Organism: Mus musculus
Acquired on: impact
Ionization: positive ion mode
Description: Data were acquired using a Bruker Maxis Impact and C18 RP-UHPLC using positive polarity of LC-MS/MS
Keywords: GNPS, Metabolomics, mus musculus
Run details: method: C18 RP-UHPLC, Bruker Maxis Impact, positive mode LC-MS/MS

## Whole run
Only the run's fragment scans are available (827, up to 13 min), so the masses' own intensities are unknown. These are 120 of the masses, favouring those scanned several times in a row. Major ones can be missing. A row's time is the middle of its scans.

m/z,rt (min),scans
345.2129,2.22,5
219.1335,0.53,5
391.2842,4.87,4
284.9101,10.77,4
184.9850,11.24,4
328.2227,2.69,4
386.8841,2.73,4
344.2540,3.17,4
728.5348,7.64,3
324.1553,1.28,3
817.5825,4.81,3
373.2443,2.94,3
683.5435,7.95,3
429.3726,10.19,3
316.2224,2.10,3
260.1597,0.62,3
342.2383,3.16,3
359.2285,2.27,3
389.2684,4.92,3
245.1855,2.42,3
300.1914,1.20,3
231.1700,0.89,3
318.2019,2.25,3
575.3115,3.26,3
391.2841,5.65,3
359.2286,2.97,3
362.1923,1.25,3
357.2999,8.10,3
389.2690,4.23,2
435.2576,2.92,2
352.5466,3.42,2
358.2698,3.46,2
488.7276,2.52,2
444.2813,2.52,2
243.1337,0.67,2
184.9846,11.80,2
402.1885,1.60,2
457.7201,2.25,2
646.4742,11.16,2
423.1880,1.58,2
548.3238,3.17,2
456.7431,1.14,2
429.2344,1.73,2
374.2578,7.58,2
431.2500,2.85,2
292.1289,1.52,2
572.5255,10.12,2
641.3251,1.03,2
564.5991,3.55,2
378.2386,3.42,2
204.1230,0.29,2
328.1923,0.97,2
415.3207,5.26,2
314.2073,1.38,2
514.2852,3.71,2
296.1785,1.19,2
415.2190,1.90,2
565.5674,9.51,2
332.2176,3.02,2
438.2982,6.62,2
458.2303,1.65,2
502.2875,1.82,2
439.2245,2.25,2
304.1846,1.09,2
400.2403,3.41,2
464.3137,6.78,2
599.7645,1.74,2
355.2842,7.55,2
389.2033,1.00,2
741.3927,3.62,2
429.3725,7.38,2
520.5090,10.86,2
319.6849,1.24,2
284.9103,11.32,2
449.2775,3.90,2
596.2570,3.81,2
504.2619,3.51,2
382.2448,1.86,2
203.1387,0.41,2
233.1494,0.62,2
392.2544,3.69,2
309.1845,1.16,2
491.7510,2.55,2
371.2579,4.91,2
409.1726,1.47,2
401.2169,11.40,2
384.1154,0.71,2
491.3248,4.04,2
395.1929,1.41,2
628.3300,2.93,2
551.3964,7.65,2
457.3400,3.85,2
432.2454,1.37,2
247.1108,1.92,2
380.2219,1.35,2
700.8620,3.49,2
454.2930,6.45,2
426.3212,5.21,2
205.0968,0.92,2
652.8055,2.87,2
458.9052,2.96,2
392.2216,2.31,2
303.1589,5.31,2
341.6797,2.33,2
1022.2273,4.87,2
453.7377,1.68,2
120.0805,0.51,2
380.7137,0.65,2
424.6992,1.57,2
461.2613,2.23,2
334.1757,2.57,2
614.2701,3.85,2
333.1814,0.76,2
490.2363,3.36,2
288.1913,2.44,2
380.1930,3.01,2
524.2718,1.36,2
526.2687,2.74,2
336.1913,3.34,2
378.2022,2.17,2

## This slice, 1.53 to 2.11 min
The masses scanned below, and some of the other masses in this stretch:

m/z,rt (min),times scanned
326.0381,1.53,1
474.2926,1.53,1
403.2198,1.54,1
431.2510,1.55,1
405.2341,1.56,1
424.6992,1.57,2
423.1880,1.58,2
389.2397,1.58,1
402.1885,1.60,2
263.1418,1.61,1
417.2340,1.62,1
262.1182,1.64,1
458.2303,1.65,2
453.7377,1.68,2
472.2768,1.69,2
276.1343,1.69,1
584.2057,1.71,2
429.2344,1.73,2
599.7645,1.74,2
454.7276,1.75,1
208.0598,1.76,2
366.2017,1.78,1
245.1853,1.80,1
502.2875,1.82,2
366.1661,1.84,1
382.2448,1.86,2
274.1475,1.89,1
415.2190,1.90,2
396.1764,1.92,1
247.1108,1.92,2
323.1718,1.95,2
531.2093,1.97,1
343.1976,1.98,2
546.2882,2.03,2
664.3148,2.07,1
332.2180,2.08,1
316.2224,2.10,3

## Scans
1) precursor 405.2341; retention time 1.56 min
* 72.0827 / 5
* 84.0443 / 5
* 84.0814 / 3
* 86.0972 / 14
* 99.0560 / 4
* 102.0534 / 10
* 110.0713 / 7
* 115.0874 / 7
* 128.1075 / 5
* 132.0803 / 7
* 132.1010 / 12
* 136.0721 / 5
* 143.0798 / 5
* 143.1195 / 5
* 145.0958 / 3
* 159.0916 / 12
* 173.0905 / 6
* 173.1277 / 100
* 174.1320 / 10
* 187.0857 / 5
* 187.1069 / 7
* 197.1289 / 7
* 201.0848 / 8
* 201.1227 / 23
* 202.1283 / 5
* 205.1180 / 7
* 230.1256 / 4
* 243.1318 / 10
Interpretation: Likely formula C17H32N4O7 ([M+H]+, ion C17H33N4O7+). (p = 0.72).
Peak assignments:
205.1180 C8H17N2O4+
201.1227 C9H17N2O3+
197.1289 C10H17N2O2+
187.1069 C8H15N2O3+
187.0857 C11H11N2O+
173.1277 C8H17N2O2+
159.0916 C10H11N2+
136.0721 C3H10N3O3+
132.1010 C6H14NO2+
132.0803 C9H10N+
128.1075 C7H14NO+
110.0713 C5H8N3+
86.0972 C5H12N+
84.0443 C4H6NO+

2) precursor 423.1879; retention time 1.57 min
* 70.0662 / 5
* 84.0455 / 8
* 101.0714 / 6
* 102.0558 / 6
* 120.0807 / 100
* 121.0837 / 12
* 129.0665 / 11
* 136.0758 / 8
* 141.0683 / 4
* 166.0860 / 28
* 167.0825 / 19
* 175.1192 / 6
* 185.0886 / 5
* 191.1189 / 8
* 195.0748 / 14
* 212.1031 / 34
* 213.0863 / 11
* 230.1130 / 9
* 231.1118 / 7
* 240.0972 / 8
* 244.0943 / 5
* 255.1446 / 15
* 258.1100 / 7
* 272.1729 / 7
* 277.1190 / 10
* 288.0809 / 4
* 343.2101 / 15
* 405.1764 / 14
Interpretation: Likely formula C19H26N4O7 ([M+H]+, ion C19H27N4O7+). (p = 0.96).
Candidates for C19H26N4O7 [M+H]+, with the chance of each:
Glu-Gln-Phe, NC(=O)CCC(NC(=O)C(N)CCC(=O)O)C(=O)NC(Cc1ccccc1)C(=O)O (0.15)
Gln-Glu-Phe, NC(=O)CCC(N)C(=O)NC(CCC(=O)O)C(=O)NC(Cc1ccccc1)C(=O)O (0.09)
something else (0.76)
Peak assignments:
405.1764 C19H25N4O6+ (loss of H2O)
288.0809 C10H14N3O7+ (loss of C9H13N)
277.1190 C14H17N2O4+ (loss of C5H10N2O3)
255.1446 C11H19N4O3+ (loss of C8H8O4)
240.0972 C10H14N3O4+ (loss of C9H13NO3)
231.1118 C13H15N2O2+ (loss of C6H12N2O5)
230.1130 C9H16N3O4+ (loss of C10H11NO3)
213.0863 C9H13N2O4+
212.1031 C9H14N3O3+
175.1192 C6H15N4O2+
166.0860 C9H12NO2+
136.0758 C8H10NO+
129.0665 C5H9N2O2+
101.0714 C4H9N2O+

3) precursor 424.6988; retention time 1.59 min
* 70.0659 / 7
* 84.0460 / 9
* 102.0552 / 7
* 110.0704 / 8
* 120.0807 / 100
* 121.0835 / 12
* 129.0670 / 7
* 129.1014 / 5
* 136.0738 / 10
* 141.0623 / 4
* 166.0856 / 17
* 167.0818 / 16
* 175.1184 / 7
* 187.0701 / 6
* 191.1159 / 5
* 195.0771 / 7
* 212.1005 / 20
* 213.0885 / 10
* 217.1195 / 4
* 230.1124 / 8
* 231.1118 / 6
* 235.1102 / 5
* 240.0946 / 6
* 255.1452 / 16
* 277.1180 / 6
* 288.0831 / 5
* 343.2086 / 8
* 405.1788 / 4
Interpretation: Small ions: 110.0704 C5H8N3+, 102.0552 C4H8NO2+. No formula scored well. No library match.

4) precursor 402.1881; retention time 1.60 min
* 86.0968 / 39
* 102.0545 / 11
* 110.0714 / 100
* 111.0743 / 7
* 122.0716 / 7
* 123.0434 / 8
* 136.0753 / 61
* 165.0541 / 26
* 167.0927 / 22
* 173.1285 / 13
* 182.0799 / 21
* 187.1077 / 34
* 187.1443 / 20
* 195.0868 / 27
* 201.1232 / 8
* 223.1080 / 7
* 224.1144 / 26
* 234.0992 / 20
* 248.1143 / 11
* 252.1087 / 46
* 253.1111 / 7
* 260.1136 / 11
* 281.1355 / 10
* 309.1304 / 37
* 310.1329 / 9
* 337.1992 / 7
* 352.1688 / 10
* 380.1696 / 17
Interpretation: Small ions: 136.0753 C8H10NO+, 102.0545 C4H8NO2+, 86.0968 C5H12N+. No formula scored well. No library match.

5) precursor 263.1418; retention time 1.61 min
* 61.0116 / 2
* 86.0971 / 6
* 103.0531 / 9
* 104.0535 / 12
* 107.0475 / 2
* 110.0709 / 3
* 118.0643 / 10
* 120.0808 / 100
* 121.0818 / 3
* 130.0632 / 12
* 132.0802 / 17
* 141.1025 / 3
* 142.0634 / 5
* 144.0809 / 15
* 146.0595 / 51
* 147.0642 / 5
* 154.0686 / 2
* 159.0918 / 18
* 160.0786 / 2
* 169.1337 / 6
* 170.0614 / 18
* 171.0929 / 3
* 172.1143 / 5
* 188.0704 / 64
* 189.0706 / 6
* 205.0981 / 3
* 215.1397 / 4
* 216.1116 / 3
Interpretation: Small ions: 169.1337 C9H17N2O+. No formula scored well. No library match.

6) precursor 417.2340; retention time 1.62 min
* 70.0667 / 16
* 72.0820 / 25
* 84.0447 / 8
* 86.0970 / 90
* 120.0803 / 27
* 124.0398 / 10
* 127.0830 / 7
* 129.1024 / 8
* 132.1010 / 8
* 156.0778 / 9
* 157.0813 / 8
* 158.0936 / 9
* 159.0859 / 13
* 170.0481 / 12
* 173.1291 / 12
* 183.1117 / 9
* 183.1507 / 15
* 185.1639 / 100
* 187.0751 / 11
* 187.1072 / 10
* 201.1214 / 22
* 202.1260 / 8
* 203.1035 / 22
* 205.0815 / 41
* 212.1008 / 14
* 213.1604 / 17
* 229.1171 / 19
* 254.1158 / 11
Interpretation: Ion formula probably C18H33N4O7+. (p = 0.80).
Peak assignments:
254.1158 C16H16NO2+
229.1171 C10H17N2O4+ (loss of C8H16N2O3)
205.0815 C7H13N2O5+
187.1072 C8H15N2O3+
187.0751 C12H11O2+
185.1639 C10H21N2O+
183.1117 C9H15N2O2+
132.1010 C6H14NO2+
124.0398 C6H6NO2+
86.0970 C5H12N+
84.0447 C4H6NO+

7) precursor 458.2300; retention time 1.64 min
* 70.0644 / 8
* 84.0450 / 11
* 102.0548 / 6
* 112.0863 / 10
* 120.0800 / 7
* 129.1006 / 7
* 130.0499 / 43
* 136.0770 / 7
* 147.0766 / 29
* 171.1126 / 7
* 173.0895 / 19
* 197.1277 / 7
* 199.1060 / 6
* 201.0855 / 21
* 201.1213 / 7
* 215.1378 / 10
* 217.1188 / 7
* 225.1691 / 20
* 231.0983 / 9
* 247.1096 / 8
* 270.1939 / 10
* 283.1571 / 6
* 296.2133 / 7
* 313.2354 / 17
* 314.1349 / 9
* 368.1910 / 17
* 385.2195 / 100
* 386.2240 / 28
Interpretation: Small ions: 171.1126 C8H15N2O2+, 130.0499 C5H8NO3+, 112.0863 C5H10N3+, 102.0548 C4H8NO2+, 84.0450 C4H6NO+, 70.0644 C4H8N+. No formula scored well. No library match.

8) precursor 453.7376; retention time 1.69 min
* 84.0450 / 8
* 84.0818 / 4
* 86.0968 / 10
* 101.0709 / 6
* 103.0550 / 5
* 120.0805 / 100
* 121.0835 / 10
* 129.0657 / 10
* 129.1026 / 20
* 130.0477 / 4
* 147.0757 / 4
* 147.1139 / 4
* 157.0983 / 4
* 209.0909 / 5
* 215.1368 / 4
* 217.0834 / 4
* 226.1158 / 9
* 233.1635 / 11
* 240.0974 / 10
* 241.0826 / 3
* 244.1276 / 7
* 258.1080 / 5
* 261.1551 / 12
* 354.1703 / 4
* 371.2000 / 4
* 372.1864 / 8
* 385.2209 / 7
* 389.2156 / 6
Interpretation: Small ions: 129.0657 C5H9N2O2+, 101.0709 C4H9N2O+, 86.0968 C5H12N+. No formula scored well. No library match.

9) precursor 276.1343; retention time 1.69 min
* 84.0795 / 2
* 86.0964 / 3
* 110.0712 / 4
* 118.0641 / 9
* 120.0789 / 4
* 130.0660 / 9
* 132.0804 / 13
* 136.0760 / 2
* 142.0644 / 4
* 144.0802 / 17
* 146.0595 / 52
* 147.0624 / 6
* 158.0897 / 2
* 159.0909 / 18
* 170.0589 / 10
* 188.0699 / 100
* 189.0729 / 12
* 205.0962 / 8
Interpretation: [M+H]+ of C14H17N3O3; probably Alanyl-tryptophan, CC(N)C(=O)NC(Cc1c[nH]c2ccccc12)C(=O)O or a near isomer. (p = 0.71). Class: Carboxylic acids and derivatives.
Peak assignments:
205.0962 C11H13N2O2+ (loss of C3H5NO)
188.0699 C11H10NO2+ (loss of C3H8N2O)
170.0589 C11H8NO+ (loss of C3H10N2O2)
159.0909 C10H11N2+ (loss of C4H7NO3)
146.0595 C9H8NO+ (loss of C5H10N2O2)
144.0802 C10H10N+ (loss of C4H8N2O3)
142.0644 C10H8N+ (loss of C4H10N2O3)
132.0804 C9H10N+ (loss of C5H8N2O3)
118.0641 C8H8N+ (loss of C6H10N2O3)

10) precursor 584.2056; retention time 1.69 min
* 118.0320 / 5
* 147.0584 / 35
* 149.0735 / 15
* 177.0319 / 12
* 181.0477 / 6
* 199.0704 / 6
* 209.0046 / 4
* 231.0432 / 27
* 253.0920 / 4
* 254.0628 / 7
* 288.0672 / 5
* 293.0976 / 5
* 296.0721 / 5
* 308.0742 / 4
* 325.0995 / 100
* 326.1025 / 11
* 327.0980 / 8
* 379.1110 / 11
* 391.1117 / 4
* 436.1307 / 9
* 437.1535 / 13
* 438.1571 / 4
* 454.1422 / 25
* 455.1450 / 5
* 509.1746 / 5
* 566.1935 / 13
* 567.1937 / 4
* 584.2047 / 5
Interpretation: Ion formula probably C21H38N5O10S2+. (p = 0.52).
Peak assignments:
584.2047 C21H38N5O10S2+ precursor
566.1935 C21H36N5O9S2+ (loss of H2O)
454.1422 C15H28N5O7S2+ (loss of C6H10O3)
327.0980 C18H19N2S2+
199.0704 C8H11N2O4+
177.0319 C5H9N2O3S+
149.0735 C5H13N2OS+
147.0584 C5H11N2OS+
118.0320 C4H8NOS+

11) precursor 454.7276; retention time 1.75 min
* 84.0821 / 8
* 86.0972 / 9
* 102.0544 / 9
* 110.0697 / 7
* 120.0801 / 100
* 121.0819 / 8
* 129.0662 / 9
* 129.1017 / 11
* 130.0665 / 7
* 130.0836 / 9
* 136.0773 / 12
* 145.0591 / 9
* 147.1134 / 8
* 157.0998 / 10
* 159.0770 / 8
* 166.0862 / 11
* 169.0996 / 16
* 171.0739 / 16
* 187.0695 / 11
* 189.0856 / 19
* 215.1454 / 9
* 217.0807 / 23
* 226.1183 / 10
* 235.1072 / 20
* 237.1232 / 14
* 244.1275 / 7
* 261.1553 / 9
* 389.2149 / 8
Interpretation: Small ions: 102.0544 C4H8NO2+. No formula scored well. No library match.

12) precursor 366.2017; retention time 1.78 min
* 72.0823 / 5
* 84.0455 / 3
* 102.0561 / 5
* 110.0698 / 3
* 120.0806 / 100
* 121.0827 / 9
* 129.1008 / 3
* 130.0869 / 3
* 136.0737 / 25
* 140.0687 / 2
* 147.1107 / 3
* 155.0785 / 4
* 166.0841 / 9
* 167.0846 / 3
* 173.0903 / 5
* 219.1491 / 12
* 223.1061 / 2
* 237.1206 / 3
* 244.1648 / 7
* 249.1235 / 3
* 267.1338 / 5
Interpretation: Likely formula C18H27N3O5 ([M+H]+, ion C18H28N3O5+). A better scan would help confirm this. (p = 0.91).
Peak assignments:
267.1338 C13H19N2O4+ (loss of C5H9NO)
244.1648 C11H22N3O3+ (loss of C7H6O2)
219.1491 C13H19N2O+ (loss of C5H9NO4)

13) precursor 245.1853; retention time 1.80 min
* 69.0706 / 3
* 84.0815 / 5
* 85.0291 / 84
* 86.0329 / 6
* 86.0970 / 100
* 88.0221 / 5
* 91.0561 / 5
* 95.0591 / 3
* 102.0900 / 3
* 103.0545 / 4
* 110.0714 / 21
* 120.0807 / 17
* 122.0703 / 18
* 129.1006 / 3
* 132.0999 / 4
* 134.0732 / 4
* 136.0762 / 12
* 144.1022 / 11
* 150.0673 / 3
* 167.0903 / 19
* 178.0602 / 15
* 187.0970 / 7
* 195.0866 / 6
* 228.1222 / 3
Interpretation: Likely formula C12H24N2O3 ([M+H]+, ion C12H25N2O3+). (p = 0.70). Class: Carboxylic acids and derivatives. A better scan would help confirm this.
Peak assignments:
144.1022 C7H14NO2+ (loss of C5H11NO)
103.0545 C8H7+
86.0970 C5H12N+ (loss of C7H13NO3)
85.0291 C4H5O2+ (loss of C8H20N2O)
84.0815 C5H10N+ (loss of C7H15NO3)

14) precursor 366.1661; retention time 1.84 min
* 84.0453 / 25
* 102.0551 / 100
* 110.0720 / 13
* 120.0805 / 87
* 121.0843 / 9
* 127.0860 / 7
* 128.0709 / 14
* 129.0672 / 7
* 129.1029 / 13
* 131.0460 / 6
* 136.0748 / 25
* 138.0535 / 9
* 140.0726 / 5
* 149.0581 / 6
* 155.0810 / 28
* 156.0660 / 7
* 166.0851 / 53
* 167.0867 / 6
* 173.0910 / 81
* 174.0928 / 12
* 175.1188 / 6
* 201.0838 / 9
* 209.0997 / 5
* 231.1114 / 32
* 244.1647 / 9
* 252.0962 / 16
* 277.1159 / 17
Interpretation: Tentatively Glu-Ala-Phe, CC(NC(=O)C(N)CCC(=O)O)C(=O)NC(Cc1ccccc1)C(=O)O or a related isomer (C17H23N3O6, [M+H]+). (p = 0.53).
Candidates for C17H23N3O6 [M+H]+, with the chance of each:
Glu-Ala-Phe, CC(NC(=O)C(N)CCC(=O)O)C(=O)NC(Cc1ccccc1)C(=O)O (0.19)
Ala-Glu-Phe, CC(N)C(=O)NC(CCC(=O)O)C(=O)NC(Cc1ccccc1)C(=O)O (0.09)
something else (0.72)
Peak assignments:
252.0962 C11H14N3O4+ (loss of C6H10O2)
231.1114 C13H15N2O2+ (loss of C4H9NO4)
173.0910 C7H13N2O3+ (loss of C10H11NO3)
166.0851 C9H12NO2+
156.0660 C7H10NO3+
155.0810 C7H11N2O2+
136.0748 C8H10NO+
128.0709 C6H10NO2+
127.0860 C6H11N2O+
102.0551 C4H8NO2+

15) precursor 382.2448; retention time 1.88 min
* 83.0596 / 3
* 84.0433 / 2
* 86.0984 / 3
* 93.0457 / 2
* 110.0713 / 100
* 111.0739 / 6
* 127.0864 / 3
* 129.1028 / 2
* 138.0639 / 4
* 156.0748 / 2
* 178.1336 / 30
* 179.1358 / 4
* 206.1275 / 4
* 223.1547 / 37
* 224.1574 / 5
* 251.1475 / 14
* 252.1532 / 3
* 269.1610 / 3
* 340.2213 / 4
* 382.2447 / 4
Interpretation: Likely formula C18H31N5O4 ([M+H]+, ion C18H32N5O4+). (p = 0.98). Class: Polypeptides.
Candidates for C18H31N5O4 [M+H]+, with the chance of each:
CC(C)CC(NC(=O)C(CC(C)C)NC(=O)C(N)Cc1cnc[nH]1)C(=O)O (0.16)
CCC(C)C(NC(=O)C(CC(C)C)NC(=O)C(N)Cc1cnc[nH]1)C(=O)O (0.08)
CCC(C)C(NC(=O)C(NC(=O)C(N)Cc1cnc[nH]1)C(C)CC)C(=O)O (0.08)
CCC(C)C(NC(=O)C(N)Cc1cnc[nH]1)C(=O)NC(CC(C)C)C(=O)O (0.06)
something else (0.62)
Peak assignments:
382.2447 C18H32N5O4+ precursor
223.1547 C11H19N4O+ (loss of C7H13NO3)
206.1275 C11H16N3O+ (loss of C7H16N2O3)
178.1336 C10H16N3+
110.0713 C5H8N3+

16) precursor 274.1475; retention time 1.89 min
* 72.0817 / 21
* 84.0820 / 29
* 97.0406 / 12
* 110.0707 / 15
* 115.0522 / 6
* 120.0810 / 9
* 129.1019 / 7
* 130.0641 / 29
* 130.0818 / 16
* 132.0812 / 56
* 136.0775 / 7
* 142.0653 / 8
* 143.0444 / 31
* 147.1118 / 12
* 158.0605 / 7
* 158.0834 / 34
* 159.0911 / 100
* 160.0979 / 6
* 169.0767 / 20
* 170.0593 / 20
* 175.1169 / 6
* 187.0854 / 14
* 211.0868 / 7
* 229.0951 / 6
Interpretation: Small ions: 147.1118 C6H15N2O2+. No formula scored well. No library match.

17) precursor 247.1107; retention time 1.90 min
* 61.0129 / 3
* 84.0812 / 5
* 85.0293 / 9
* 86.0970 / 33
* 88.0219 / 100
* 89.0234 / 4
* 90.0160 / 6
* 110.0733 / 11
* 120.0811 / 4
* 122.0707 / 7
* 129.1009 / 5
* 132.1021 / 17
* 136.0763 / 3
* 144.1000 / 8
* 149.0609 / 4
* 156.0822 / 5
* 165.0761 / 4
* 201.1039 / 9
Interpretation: Tentative formulas, best first: C10H19N2O3S+ 0.66. Top candidate: [M+H]+ of C10H18N2O3S. Assuming C10H19N2O3S+: fragment formulas: 132.1021 C6H14NO2+, 88.0219 C3H6NS+, 86.0970 C5H12N+, 84.0812 C5H10N+. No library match.

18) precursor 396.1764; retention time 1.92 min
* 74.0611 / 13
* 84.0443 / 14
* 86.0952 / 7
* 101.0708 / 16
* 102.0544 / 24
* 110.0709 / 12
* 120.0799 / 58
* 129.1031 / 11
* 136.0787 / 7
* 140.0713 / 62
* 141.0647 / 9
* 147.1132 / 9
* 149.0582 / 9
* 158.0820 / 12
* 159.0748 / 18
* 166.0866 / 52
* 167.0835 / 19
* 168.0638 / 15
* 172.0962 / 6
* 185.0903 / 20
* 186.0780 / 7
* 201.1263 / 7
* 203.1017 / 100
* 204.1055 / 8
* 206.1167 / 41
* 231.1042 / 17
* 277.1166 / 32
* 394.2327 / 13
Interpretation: Tentatively Thr-Glu-Phe, CC(O)C(N)C(=O)NC(CCC(=O)O)C(=O)NC(Cc1ccccc1)C(=O)O or a related isomer (C18H25N3O7, [M+H]+). (p = 0.61).
Peak assignments:
277.1166 C14H17N2O4+ (loss of C4H9NO3)
231.1042 C17H13N+•
206.1167 C12H16NO2+ (loss of C6H10N2O5)
203.1017 C8H15N2O4+ (loss of C10H11NO3)
201.1263 C14H17O+ (loss of C4H9N3O6)
172.0962 C8H14NO3+
166.0866 C9H12NO2+
147.1132 C6H15N2O2+
141.0647 C6H9N2O2+
110.0709 C5H8N3+
102.0544 C4H8NO2+
101.0708 C4H9N2O+
84.0443 C4H6NO+

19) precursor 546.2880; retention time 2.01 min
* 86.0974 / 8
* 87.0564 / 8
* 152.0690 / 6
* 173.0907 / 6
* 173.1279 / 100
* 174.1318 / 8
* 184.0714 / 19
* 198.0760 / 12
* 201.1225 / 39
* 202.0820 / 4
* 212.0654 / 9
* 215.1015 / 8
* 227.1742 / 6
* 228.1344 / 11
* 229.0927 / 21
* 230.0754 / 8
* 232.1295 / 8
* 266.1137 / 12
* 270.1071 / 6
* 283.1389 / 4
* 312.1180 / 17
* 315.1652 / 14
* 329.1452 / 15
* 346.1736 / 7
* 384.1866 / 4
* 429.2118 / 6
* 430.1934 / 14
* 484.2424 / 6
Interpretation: Ion formula probably C22H40N7O9+. The call may need more than this one scan. (p = 0.69).
Peak assignments:
430.1934 C17H28N5O8+ (loss of C5H12N2O)
384.1866 C16H26N5O6+ (loss of C6H14N2O3)
329.1452 C13H21N4O6+
312.1180 C13H18N3O6+
270.1071 C11H16N3O5+
229.0927 C8H13N4O4+
228.1344 C10H18N3O3+
227.1742 C12H23N2O2+
215.1015 C9H15N2O4+
212.0654 C8H10N3O4+
201.1225 C9H17N2O3+
184.0714 C7H10N3O3+
173.1279 C8H17N2O2+

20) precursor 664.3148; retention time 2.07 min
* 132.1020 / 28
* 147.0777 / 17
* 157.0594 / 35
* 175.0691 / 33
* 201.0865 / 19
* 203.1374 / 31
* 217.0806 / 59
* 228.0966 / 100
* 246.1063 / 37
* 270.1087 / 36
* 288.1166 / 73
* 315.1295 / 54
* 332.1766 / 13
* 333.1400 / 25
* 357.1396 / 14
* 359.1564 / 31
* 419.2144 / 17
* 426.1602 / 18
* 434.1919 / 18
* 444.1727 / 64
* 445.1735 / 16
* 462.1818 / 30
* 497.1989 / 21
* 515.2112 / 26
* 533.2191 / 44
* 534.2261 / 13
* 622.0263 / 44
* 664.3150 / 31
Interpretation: Small ions: 132.1020 C6H14NO2+. No formula scored well. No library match.

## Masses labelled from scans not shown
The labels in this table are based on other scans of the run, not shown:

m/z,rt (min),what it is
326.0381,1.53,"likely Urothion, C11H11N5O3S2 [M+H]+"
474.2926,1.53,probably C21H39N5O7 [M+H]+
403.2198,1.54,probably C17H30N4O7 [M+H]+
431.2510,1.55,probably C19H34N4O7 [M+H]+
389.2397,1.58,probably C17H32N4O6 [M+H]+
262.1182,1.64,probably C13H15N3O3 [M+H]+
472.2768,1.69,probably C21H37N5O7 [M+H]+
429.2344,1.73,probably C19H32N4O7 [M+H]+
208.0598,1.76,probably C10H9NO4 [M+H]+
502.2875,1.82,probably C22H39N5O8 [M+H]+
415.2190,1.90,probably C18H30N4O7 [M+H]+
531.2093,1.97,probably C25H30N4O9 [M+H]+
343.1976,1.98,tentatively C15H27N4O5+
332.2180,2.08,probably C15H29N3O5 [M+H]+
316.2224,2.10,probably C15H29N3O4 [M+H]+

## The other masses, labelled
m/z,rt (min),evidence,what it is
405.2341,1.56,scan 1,probably C17H32N4O7 [M+H]+
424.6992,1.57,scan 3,unassigned
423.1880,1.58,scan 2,probably C19H26N4O7 [M+H]+
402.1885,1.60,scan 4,unassigned
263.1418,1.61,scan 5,unassigned
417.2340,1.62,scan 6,tentatively C18H33N4O7+
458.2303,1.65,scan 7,unassigned
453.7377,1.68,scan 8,unassigned
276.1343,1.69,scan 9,"likely Alanyl-tryptophan or an isomer, C14H17N3O3 [M+H]+"
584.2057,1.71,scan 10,tentatively C21H38N5O10S2+
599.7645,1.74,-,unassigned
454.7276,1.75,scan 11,unassigned
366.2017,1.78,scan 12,probably C18H27N3O5 [M+H]+
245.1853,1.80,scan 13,probably C12H24N2O3 [M+H]+
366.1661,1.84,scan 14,"tentatively Glu-Ala-Phe or an isomer, C17H23N3O6 [M+H]+"
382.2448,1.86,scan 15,probably C18H31N5O4 [M+H]+
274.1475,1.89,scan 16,unassigned
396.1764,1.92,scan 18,"tentatively Thr-Glu-Phe or an isomer, C18H25N3O7 [M+H]+"
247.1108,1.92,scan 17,unassigned
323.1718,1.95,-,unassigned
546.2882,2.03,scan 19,tentatively C22H40N7O9+
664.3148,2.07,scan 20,unassigned